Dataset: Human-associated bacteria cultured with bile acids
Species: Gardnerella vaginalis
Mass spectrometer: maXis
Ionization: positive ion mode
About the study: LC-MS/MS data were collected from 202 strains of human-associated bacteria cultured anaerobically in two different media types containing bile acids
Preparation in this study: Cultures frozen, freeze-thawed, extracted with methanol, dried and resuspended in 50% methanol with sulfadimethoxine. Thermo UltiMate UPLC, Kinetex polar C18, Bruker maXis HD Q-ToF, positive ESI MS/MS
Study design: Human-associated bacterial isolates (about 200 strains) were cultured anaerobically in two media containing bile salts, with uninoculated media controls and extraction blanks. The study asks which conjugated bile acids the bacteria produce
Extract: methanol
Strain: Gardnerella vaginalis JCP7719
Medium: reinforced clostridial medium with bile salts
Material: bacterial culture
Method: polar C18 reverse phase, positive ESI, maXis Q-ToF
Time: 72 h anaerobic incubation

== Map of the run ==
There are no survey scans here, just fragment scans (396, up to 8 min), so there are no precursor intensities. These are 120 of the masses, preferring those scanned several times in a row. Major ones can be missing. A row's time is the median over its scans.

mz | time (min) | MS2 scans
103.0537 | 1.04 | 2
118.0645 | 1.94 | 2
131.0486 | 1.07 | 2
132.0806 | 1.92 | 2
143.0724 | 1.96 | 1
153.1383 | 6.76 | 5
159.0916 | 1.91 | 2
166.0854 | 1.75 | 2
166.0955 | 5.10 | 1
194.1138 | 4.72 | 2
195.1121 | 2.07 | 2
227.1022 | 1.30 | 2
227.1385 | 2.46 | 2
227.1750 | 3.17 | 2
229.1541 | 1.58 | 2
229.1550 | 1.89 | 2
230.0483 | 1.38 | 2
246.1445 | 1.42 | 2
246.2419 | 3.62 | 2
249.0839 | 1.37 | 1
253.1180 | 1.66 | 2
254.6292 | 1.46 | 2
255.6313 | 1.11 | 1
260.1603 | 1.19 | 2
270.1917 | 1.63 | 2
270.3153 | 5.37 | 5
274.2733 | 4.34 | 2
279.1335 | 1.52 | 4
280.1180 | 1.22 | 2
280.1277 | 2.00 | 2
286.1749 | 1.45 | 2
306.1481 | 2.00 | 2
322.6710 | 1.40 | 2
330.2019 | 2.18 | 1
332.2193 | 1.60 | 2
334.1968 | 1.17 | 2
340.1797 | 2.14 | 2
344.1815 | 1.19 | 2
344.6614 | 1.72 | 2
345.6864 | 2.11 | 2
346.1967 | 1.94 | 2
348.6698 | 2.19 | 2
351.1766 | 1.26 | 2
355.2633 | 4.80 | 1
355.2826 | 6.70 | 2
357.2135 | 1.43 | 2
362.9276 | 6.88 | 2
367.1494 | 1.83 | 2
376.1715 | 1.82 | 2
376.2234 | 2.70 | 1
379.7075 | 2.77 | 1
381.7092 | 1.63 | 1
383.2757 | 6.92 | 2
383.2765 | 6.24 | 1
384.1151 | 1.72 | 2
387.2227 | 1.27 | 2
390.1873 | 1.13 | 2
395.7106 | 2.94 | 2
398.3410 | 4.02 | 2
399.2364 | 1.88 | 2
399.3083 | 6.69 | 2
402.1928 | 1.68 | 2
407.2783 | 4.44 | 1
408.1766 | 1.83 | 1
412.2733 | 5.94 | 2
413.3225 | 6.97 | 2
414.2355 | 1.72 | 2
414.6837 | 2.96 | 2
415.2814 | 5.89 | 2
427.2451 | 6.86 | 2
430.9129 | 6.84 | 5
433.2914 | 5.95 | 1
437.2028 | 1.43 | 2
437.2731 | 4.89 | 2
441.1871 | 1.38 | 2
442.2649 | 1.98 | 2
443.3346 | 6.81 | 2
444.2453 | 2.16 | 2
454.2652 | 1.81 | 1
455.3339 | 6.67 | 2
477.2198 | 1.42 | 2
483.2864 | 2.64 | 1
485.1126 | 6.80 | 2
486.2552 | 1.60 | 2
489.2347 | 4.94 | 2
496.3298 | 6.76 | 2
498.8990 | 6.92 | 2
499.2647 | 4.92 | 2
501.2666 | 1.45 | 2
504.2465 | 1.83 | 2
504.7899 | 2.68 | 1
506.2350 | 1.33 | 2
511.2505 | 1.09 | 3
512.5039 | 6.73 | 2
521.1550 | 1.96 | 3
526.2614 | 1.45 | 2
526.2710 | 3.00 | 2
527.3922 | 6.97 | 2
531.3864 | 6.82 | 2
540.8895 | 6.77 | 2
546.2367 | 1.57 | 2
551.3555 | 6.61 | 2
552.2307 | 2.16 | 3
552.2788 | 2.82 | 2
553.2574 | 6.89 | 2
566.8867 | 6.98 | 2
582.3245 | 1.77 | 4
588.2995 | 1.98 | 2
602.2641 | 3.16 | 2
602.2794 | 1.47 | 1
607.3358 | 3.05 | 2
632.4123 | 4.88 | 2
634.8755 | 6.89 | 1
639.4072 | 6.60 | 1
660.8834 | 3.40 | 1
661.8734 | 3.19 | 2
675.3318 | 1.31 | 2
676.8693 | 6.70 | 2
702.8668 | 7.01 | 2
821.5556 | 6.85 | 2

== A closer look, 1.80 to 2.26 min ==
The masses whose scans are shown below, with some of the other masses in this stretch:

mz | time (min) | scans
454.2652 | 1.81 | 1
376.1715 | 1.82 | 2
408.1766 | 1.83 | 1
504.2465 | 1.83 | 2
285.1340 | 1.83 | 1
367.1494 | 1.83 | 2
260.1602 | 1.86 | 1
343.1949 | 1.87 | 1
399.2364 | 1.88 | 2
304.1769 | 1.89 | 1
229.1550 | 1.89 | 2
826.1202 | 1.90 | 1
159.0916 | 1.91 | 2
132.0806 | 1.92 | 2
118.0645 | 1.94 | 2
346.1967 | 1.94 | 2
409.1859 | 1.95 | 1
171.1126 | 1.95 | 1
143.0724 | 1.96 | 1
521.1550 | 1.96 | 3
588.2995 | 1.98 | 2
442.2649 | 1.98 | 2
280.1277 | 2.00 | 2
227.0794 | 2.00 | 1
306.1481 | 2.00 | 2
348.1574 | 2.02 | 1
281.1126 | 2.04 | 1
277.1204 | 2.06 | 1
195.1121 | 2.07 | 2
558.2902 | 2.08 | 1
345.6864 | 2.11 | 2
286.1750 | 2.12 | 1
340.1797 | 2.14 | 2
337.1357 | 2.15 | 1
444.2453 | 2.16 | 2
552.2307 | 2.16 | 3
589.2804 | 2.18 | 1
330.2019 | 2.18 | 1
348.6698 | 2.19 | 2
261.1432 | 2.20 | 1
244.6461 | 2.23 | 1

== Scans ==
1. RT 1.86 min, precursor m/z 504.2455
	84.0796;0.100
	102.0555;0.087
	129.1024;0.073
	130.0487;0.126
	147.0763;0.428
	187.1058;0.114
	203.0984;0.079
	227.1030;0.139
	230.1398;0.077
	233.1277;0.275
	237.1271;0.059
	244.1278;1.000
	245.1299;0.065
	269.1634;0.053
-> Ion C24H34N5O7+, likely [M+H]+ of C24H33N5O7; structure open. Likely class: Polypeptides. This scan alone may not settle the call.
Assigned peaks:
- 244.1278: C10H18N3O4+
- 237.1271: C17H17O+
- 233.1277: C13H17N2O2+
- 227.1030: C10H15N2O4+
- 147.0763: C5H11N2O3+
- 129.1024: C6H13N2O+
- 102.0555: C4H8NO2+
Candidates for C24H33N5O7 [M+H]+, with the chance of each:
- NC(=O)CCC(NC(=O)C1CCCN1C(=O)C(Cc1ccc(O)cc1)NC(=O)C1CCCN1)C(=O)O (in silico), p=0.17
- not listed, p=0.83

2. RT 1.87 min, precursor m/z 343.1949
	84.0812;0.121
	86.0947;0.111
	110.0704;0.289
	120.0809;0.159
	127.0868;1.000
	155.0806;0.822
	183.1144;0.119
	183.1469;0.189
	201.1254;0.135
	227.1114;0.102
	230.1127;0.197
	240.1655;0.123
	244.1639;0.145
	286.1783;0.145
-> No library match. No confident formula. Small ions: 127.0868 C6H11N2O+, 120.0809 C8H10N+, 110.0704 C5H8N3+, 84.0812 C5H10N+. Commonly read as 120.0809 (phenylalanine immonium), 110.0704 (histidine immonium), though other structures fit.

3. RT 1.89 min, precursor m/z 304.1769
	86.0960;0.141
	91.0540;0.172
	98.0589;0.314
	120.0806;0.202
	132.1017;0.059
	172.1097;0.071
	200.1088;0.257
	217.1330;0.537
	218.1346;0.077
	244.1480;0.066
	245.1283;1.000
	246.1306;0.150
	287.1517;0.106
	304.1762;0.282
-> Likely N=C(N)NCCCC1NC(=O)C(Cc2ccccc2)NC1=O or a close isomer (C15H21N5O2, [M+H]+).
Assigned peaks:
- 304.1762: precursor
- 287.1517: C15H19N4O2+ (loss of NH3)
- 245.1283: C14H17N2O2+ (loss of CH5N3)
- 217.1330: C13H17N2O+ (loss of C2H5N3O)
- 132.1017: C6H14NO2+
- 120.0806: C8H10N+
- 91.0540: C7H7+
- 86.0960: C5H12N+

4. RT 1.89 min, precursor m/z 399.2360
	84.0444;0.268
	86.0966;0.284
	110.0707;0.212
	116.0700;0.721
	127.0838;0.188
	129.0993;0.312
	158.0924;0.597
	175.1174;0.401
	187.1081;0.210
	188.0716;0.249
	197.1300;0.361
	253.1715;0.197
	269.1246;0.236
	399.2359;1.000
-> Tentatively Pyroglutamylisoleucylarginine, CCC(C)C(NC(=O)C1CCC(=O)N1)C(=O)NC(CCCN=C(N)N)C(=O)O or a related isomer (C17H30N6O5, [M+H]+).
Assigned peaks:
- 399.2359: precursor
- 269.1246: C11H17N4O4+
- 188.0716: C11H10NO2+
- 187.1081: C8H15N2O3+
- 158.0924: C6H12N3O2+
- 116.0700: C5H10NO2+
- 110.0707: C5H8N3+
- 86.0966: C5H12N+
- 84.0444: C4H6NO+

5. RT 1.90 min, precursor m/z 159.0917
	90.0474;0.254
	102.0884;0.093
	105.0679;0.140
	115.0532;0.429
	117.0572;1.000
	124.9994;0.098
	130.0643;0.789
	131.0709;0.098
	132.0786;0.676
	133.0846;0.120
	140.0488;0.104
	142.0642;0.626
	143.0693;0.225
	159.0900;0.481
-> Ion C10H11N2+, likely [M+H]+ of C10H10N2; structure open. Likely class: Indoles and derivatives. This scan alone may not settle the call.
Assigned peaks:
- 159.0900: precursor
- 142.0642: C10H8N+ (loss of NH3)
- 130.0643: C9H8N+ (loss of CH3N)
- 117.0572: C8H7N+•
- 115.0532: C9H7+ (loss of CH4N2)
- 90.0474: C7H6+•
Candidates for C10H10N2 [M+H]+, with the chance of each:
- 1,2,3,4-tetrahydropyrrolo[2,3-b]indole, c1ccc2c3c([nH]c2c1)NCC3, p=0.35
- 3-(aziridin-2-yl)-1H-indole, c1ccc2c(C3CN3)c[nH]c2c1, p=0.13
- 2-(1H-indol-3-yl)ethanimine, N=CCc1c[nH]c2ccccc12, p=0.07
- not listed, p=0.45

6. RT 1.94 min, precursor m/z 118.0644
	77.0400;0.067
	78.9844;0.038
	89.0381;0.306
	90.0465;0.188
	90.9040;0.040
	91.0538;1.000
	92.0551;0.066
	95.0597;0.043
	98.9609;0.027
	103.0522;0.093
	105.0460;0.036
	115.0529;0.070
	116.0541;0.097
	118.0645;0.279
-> Ion formula C8H8N+; adduct and structure open. This scan alone may not settle the call.
Assigned peaks:
- 118.0645: precursor
- 91.0538: C7H7+ (loss of HCN)
- 90.0465: C7H6+•
- 89.0381: C7H5+ (loss of CH3N)

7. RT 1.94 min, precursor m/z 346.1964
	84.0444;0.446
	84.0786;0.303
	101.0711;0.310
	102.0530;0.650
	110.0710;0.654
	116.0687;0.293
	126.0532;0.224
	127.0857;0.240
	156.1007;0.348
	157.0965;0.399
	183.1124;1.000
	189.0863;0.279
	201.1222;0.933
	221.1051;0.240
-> Ion C15H28N3O6+, likely [M+H]+ of C15H27N3O6; structure open. This scan alone may not settle the call.
Assigned peaks:
- 221.1051: C12H15NO3+•
- 201.1222: C9H17N2O3+
- 189.0863: C7H13N2O4+
- 183.1124: C9H15N2O2+
- 157.0965: C7H13N2O2+
- 127.0857: C6H11N2O+
- 110.0710: C5H8N3+
- 101.0711: C4H9N2O+
- 84.0444: C4H6NO+

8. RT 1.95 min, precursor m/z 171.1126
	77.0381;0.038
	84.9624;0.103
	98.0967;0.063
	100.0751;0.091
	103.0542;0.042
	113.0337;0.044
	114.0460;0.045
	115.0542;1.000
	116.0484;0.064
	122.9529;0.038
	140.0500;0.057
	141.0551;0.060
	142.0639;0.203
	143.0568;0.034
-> Best ion formula, uncertain: C8H15N2O2+. Much of the strong signal is not assigned to this ion.

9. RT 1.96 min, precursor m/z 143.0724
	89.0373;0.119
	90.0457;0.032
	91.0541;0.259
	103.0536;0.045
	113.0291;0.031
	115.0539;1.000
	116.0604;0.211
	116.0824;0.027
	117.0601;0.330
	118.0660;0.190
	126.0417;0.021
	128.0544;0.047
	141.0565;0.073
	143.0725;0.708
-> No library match. No confident formula. Mass differences fit HCN to 116.0604. Small ions: 115.0539 C9H7+, 91.0541 C7H7+. Commonly read as 91.0541 (benzyl or tropylium), though other structures fit.

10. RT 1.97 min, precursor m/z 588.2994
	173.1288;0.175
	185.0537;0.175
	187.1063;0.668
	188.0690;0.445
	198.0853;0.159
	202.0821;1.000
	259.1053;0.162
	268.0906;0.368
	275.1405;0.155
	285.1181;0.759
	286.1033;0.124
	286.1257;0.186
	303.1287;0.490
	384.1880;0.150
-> Best ion formula, uncertain: C24H42N7O10+. This scan alone may not settle the call.
Assigned peaks:
- 275.1405: C15H19N2O3+
- 202.0821: C7H12N3O4+
- 173.1288: C8H17N2O2+

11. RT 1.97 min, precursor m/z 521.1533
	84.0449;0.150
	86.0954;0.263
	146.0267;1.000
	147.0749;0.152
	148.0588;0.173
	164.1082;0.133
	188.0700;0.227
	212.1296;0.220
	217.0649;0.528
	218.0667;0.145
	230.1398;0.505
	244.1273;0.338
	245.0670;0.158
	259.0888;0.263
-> Best ion formula, uncertain: C19H29N4O11S+.
Assigned peaks:
- 244.1273: C16H20S+•
- 230.1398: C11H20NO4+
- 212.1296: C14H16N2+•
- 188.0700: C11H10NO2+
- 146.0267: C5H8NO2S+
- 86.0954: C5H12N+
- 84.0449: C4H6NO+

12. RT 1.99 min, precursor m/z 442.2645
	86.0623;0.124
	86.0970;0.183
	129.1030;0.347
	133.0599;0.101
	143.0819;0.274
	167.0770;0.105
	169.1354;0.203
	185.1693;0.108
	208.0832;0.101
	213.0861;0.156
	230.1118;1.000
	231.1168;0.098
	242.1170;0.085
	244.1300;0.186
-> Best ion formula, uncertain: C20H36N5O6+. This scan alone may not settle the call.
Assigned peaks:
- 244.1300: C10H18N3O4+
- 242.1170: C15H16NO2+
- 213.0861: C9H13N2O4+
- 208.0832: C8H10N5O2+
- 143.0819: C6H11N2O2+
- 133.0599: C4H9N2O3+
- 129.1030: C6H13N2O+
- 86.0970: C5H12N+

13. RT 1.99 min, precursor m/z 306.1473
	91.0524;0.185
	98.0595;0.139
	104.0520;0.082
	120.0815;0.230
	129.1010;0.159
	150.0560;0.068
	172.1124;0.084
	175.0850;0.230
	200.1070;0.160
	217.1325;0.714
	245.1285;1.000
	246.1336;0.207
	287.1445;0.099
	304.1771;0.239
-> Best ion formula, uncertain: C12H24N3O4S+. This scan alone may not settle the call.

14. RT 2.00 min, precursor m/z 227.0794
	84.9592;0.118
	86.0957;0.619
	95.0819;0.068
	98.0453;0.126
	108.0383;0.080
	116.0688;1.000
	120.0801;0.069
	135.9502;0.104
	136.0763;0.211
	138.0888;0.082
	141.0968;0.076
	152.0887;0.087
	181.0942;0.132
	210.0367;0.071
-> Best ion formula, uncertain: C11H12N2NaO2+. Another ion of the same compound would help confirm this.

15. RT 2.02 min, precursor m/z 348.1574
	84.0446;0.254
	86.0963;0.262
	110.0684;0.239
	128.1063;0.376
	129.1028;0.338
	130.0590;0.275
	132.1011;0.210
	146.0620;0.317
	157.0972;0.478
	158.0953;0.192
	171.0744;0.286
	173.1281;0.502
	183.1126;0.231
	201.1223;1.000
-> Best ion formula, uncertain: C14H26N3O5S+.
Assigned peaks:
- 201.1223: C9H17N2O3+
- 183.1126: C9H15N2O2+
- 173.1281: C8H17N2O2+
- 157.0972: C7H13N2O2+
- 132.1011: C6H14NO2+
- 129.1028: C6H13N2O+
- 128.1063: C7H14NO+
- 86.0963: C5H12N+
- 84.0446: C4H6NO+
Candidates for C14H25N3O5S [M+H]+, with the chance of each:
- Thr-Met-Pro, CSCCC(NC(=O)C(N)C(C)O)C(=O)N1CCCC1C(=O)O, p=0.13
- not listed, p=0.87

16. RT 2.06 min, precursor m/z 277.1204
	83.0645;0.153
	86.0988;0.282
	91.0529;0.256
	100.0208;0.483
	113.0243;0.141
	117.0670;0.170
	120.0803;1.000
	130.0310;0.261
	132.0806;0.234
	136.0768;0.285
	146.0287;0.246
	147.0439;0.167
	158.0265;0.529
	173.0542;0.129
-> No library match. No confident formula. Small ions: 132.0806 C9H10N+, 120.0803 C8H10N+. Commonly read as 120.0803 (phenylalanine immonium), though other structures fit.

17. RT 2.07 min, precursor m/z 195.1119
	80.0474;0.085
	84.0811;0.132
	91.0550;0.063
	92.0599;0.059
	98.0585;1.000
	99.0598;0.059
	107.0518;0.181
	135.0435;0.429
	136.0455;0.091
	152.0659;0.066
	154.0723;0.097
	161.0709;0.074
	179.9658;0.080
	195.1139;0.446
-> Ion formula C10H15N2O2+; adduct and structure open. This scan alone may not settle the call. Much of the strong signal is not assigned to this ion.

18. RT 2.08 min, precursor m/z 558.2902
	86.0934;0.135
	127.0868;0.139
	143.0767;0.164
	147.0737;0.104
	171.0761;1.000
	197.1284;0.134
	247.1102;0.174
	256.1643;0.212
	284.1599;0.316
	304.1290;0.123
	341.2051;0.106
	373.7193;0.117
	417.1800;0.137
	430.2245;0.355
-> Ion C23H40N7O9+, likely [M+H]+ of C23H39N7O9; structure open. This scan alone may not settle the call.
Assigned peaks:
- 430.2245: C13H32N7O9+
- 284.1599: C13H22N3O4+
- 247.1102: C16H13N3+•
- 197.1284: C10H17N2O2+
- 171.0761: C7H11N2O3+
- 127.0868: C6H11N2O+

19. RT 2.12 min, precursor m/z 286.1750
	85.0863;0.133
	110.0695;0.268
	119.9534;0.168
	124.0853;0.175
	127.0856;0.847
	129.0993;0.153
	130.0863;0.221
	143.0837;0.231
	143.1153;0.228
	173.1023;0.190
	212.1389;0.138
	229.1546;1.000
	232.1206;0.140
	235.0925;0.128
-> Ion formula C13H24N3O4+; adduct and structure open. This scan alone may not settle the call.

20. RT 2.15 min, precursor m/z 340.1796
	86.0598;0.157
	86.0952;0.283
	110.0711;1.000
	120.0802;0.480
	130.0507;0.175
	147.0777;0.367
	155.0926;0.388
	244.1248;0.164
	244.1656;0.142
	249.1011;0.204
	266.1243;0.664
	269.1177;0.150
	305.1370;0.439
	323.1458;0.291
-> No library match. No confident formula. Small ions: 130.0507 C5H8NO3+, 120.0802 C8H10N+, 110.0711 C5H8N3+, 86.0598 C4H8NO+. Commonly read as 120.0802 (phenylalanine immonium), 110.0711 (histidine immonium), though other structures fit.

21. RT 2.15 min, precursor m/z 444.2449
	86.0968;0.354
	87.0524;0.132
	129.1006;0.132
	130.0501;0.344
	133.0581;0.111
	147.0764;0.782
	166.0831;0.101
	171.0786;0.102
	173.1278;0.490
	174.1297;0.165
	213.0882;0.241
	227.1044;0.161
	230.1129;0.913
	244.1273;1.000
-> Ion C19H34N5O7+, likely [M+H]+ of C19H33N5O7; structure open.
Assigned peaks:
- 230.1129: C9H16N3O4+
- 227.1044: C13H13N3O+•
- 213.0882: C9H13N2O4+
- 173.1278: C8H17N2O2+
- 171.0786: C10H9N3+•
- 147.0764: C5H11N2O3+
- 130.0501: C5H8NO3+
- 86.0968: C5H12N+

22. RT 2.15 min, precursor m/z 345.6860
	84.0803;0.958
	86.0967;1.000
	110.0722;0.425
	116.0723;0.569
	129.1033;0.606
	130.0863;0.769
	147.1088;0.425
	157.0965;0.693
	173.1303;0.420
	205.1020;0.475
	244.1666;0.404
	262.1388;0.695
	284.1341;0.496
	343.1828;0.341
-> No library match. No confident formula. Small ions: 86.0967 C5H12N+, 84.0803 C5H10N+. Commonly read as 86.0967 (leucine or isoleucine immonium), 84.0803 (lysine or pipecolate immonium), though other structures fit.

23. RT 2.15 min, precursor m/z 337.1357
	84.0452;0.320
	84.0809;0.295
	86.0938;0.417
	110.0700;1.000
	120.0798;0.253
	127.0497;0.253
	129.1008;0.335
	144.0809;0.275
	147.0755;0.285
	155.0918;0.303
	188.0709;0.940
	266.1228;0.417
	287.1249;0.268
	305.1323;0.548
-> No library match. No confident formula. Small ions: 155.0918 C6H11N4O+, 147.0755 C5H11N2O3+, 144.0809 C10H10N+, 127.0497 C5H7N2O2+, 84.0809 C5H10N+, 84.0452 C4H6NO+. Commonly read as 84.0809 (lysine or pipecolate immonium), 84.0452 (glutamate or glutamine fragment), though other structures fit.

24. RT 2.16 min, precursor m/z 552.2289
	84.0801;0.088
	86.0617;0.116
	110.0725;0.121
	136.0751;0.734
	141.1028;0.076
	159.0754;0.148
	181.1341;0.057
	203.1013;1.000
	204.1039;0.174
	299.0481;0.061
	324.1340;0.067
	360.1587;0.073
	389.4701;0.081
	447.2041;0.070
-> Ion C24H34N5O10+, likely [M+H]+ of C24H33N5O10; structure open. Likely class: Polypeptides. This scan alone may not settle the call.
Assigned peaks:
- 324.1340: C18H18N3O3+
- 181.1341: C10H17N2O+
- 141.1028: C7H13N2O+
- 136.0751: C8H10NO+
- 84.0801: C5H10N+
Candidates for C24H33N5O10 [M+H]+, with the chance of each:
- CC(NC(=O)C(N)CC(=O)O)C(=O)NC(Cc1ccc(O)cc1)C(=O)N1CCCC1C(=O)NC(CO)C(=O)O, p=0.44
- not listed, p=0.56

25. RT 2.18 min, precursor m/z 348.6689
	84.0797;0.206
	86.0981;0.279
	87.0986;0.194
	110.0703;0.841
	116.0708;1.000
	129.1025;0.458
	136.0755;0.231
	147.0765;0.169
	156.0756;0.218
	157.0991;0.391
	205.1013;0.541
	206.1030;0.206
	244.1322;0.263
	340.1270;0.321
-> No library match. No confident formula. Small ions: 147.0765 C5H11N2O3+, 129.1025 C6H13N2O+, 116.0708 C5H10NO2+.

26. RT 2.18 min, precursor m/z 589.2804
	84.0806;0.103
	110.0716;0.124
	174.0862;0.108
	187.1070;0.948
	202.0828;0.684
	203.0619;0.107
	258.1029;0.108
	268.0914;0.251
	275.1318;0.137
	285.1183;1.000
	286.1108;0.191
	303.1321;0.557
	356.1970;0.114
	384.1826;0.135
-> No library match. No confident formula. Small ions: 174.0862 C6H12N3O3+, 84.0806 C5H10N+.

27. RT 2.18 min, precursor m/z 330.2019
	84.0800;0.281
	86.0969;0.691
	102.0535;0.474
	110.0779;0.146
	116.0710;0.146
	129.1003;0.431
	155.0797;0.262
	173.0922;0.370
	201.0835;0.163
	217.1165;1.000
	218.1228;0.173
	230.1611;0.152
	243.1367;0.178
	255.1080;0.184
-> Best ion formula, uncertain: C15H28N3O5+.

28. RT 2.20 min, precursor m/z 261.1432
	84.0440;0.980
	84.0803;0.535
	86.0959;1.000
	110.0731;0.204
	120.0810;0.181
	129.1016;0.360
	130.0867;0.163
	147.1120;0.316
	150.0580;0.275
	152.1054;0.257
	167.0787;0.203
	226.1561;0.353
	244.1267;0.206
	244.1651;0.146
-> Ion C11H21N2O5+, likely [M+H]+ of C11H20N2O5; structure open. This scan alone may not settle the call.
Assigned peaks:
- 147.1120: C6H15N2O2+
- 130.0867: C6H12NO2+
- 129.1016: C6H13N2O+
- 120.0810: C8H10N+
- 86.0959: C5H12N+
- 84.0803: C5H10N+
- 84.0440: C4H6NO+
Candidates for C11H20N2O5 [M+H]+, with the chance of each:
- gamma-Glu-Ile, CCC(C)C(NC(=O)CCC(N)C(=O)O)C(=O)O, p=0.15
- Gaburedin B, CC(C)CC(NC(=O)NCCCC(=O)O)C(=O)O, p=0.06
- 2-[[(4S)-4-amino-4-carboxybutanoyl]amino]hexanoic acid, CCCCC(NC(=O)CCC(N)C(=O)O)C(=O)O, p=0.06
- Glu-Leu, CC(C)CC(NC(=O)C(N)CCC(=O)O)C(=O)O, p=0.05
- gamma-Glutamylleucine, CC(C)CC(NC(=O)CCC(N)C(=O)O)C(=O)O, p=0.04
- not listed, p=0.64

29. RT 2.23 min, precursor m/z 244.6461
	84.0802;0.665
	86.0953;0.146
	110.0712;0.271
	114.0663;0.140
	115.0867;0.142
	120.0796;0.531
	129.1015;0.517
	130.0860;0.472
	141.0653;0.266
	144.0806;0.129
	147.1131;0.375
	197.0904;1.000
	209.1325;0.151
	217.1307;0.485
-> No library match. No confident formula.

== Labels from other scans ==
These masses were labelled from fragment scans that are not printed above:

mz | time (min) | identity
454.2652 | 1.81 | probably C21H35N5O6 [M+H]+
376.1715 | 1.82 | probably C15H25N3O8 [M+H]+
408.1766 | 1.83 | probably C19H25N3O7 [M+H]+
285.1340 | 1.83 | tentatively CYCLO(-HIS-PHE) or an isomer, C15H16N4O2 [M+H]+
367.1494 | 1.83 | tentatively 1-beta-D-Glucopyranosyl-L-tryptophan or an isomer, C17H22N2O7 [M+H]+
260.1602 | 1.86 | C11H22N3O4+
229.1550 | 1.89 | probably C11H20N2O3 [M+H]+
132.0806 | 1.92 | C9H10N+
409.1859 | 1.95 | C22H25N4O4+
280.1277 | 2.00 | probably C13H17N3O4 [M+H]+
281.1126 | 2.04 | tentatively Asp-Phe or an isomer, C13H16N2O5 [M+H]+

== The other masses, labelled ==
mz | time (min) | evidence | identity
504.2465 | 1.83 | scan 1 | probably C24H33N5O7 [M+H]+
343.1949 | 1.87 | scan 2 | unknown
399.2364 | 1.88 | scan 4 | tentatively Pyroglutamylisoleucylarginine or an isomer, C17H30N6O5 [M+H]+
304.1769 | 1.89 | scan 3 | likely N=C(N)NCCCC1NC(=O)C(Cc2ccccc2)NC1=O or an isomer, C15H21N5O2 [M+H]+
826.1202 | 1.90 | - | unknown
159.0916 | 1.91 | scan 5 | probably C10H10N2 [M+H]+
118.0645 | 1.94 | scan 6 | probably C8H8N+
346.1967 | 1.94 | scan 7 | probably C15H27N3O6 [M+H]+
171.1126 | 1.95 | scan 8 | tentatively C8H15N2O2+ (the spectrum may be mixed)
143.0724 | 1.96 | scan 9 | unknown
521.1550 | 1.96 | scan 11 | tentatively C19H29N4O11S+
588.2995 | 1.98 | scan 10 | tentatively C24H42N7O10+
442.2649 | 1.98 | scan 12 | tentatively C20H36N5O6+
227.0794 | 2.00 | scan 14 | tentatively C11H12N2NaO2+
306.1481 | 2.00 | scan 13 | tentatively C12H24N3O4S+
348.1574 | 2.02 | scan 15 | tentatively C14H26N3O5S+
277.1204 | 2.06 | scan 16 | unknown
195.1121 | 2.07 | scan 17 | probably C10H15N2O2+ (the spectrum may be mixed)
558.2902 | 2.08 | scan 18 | probably C23H39N7O9 [M+H]+
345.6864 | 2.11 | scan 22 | unknown
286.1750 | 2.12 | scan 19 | probably C13H24N3O4+
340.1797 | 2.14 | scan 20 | unknown
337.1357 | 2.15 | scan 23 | unknown
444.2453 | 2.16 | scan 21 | probably C19H33N5O7 [M+H]+
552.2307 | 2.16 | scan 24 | probably C24H33N5O10 [M+H]+
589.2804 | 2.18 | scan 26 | unknown
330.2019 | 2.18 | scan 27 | tentatively C15H28N3O5+
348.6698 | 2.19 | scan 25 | unknown
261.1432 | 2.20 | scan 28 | probably C11H20N2O5 [M+H]+
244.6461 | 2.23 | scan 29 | unknown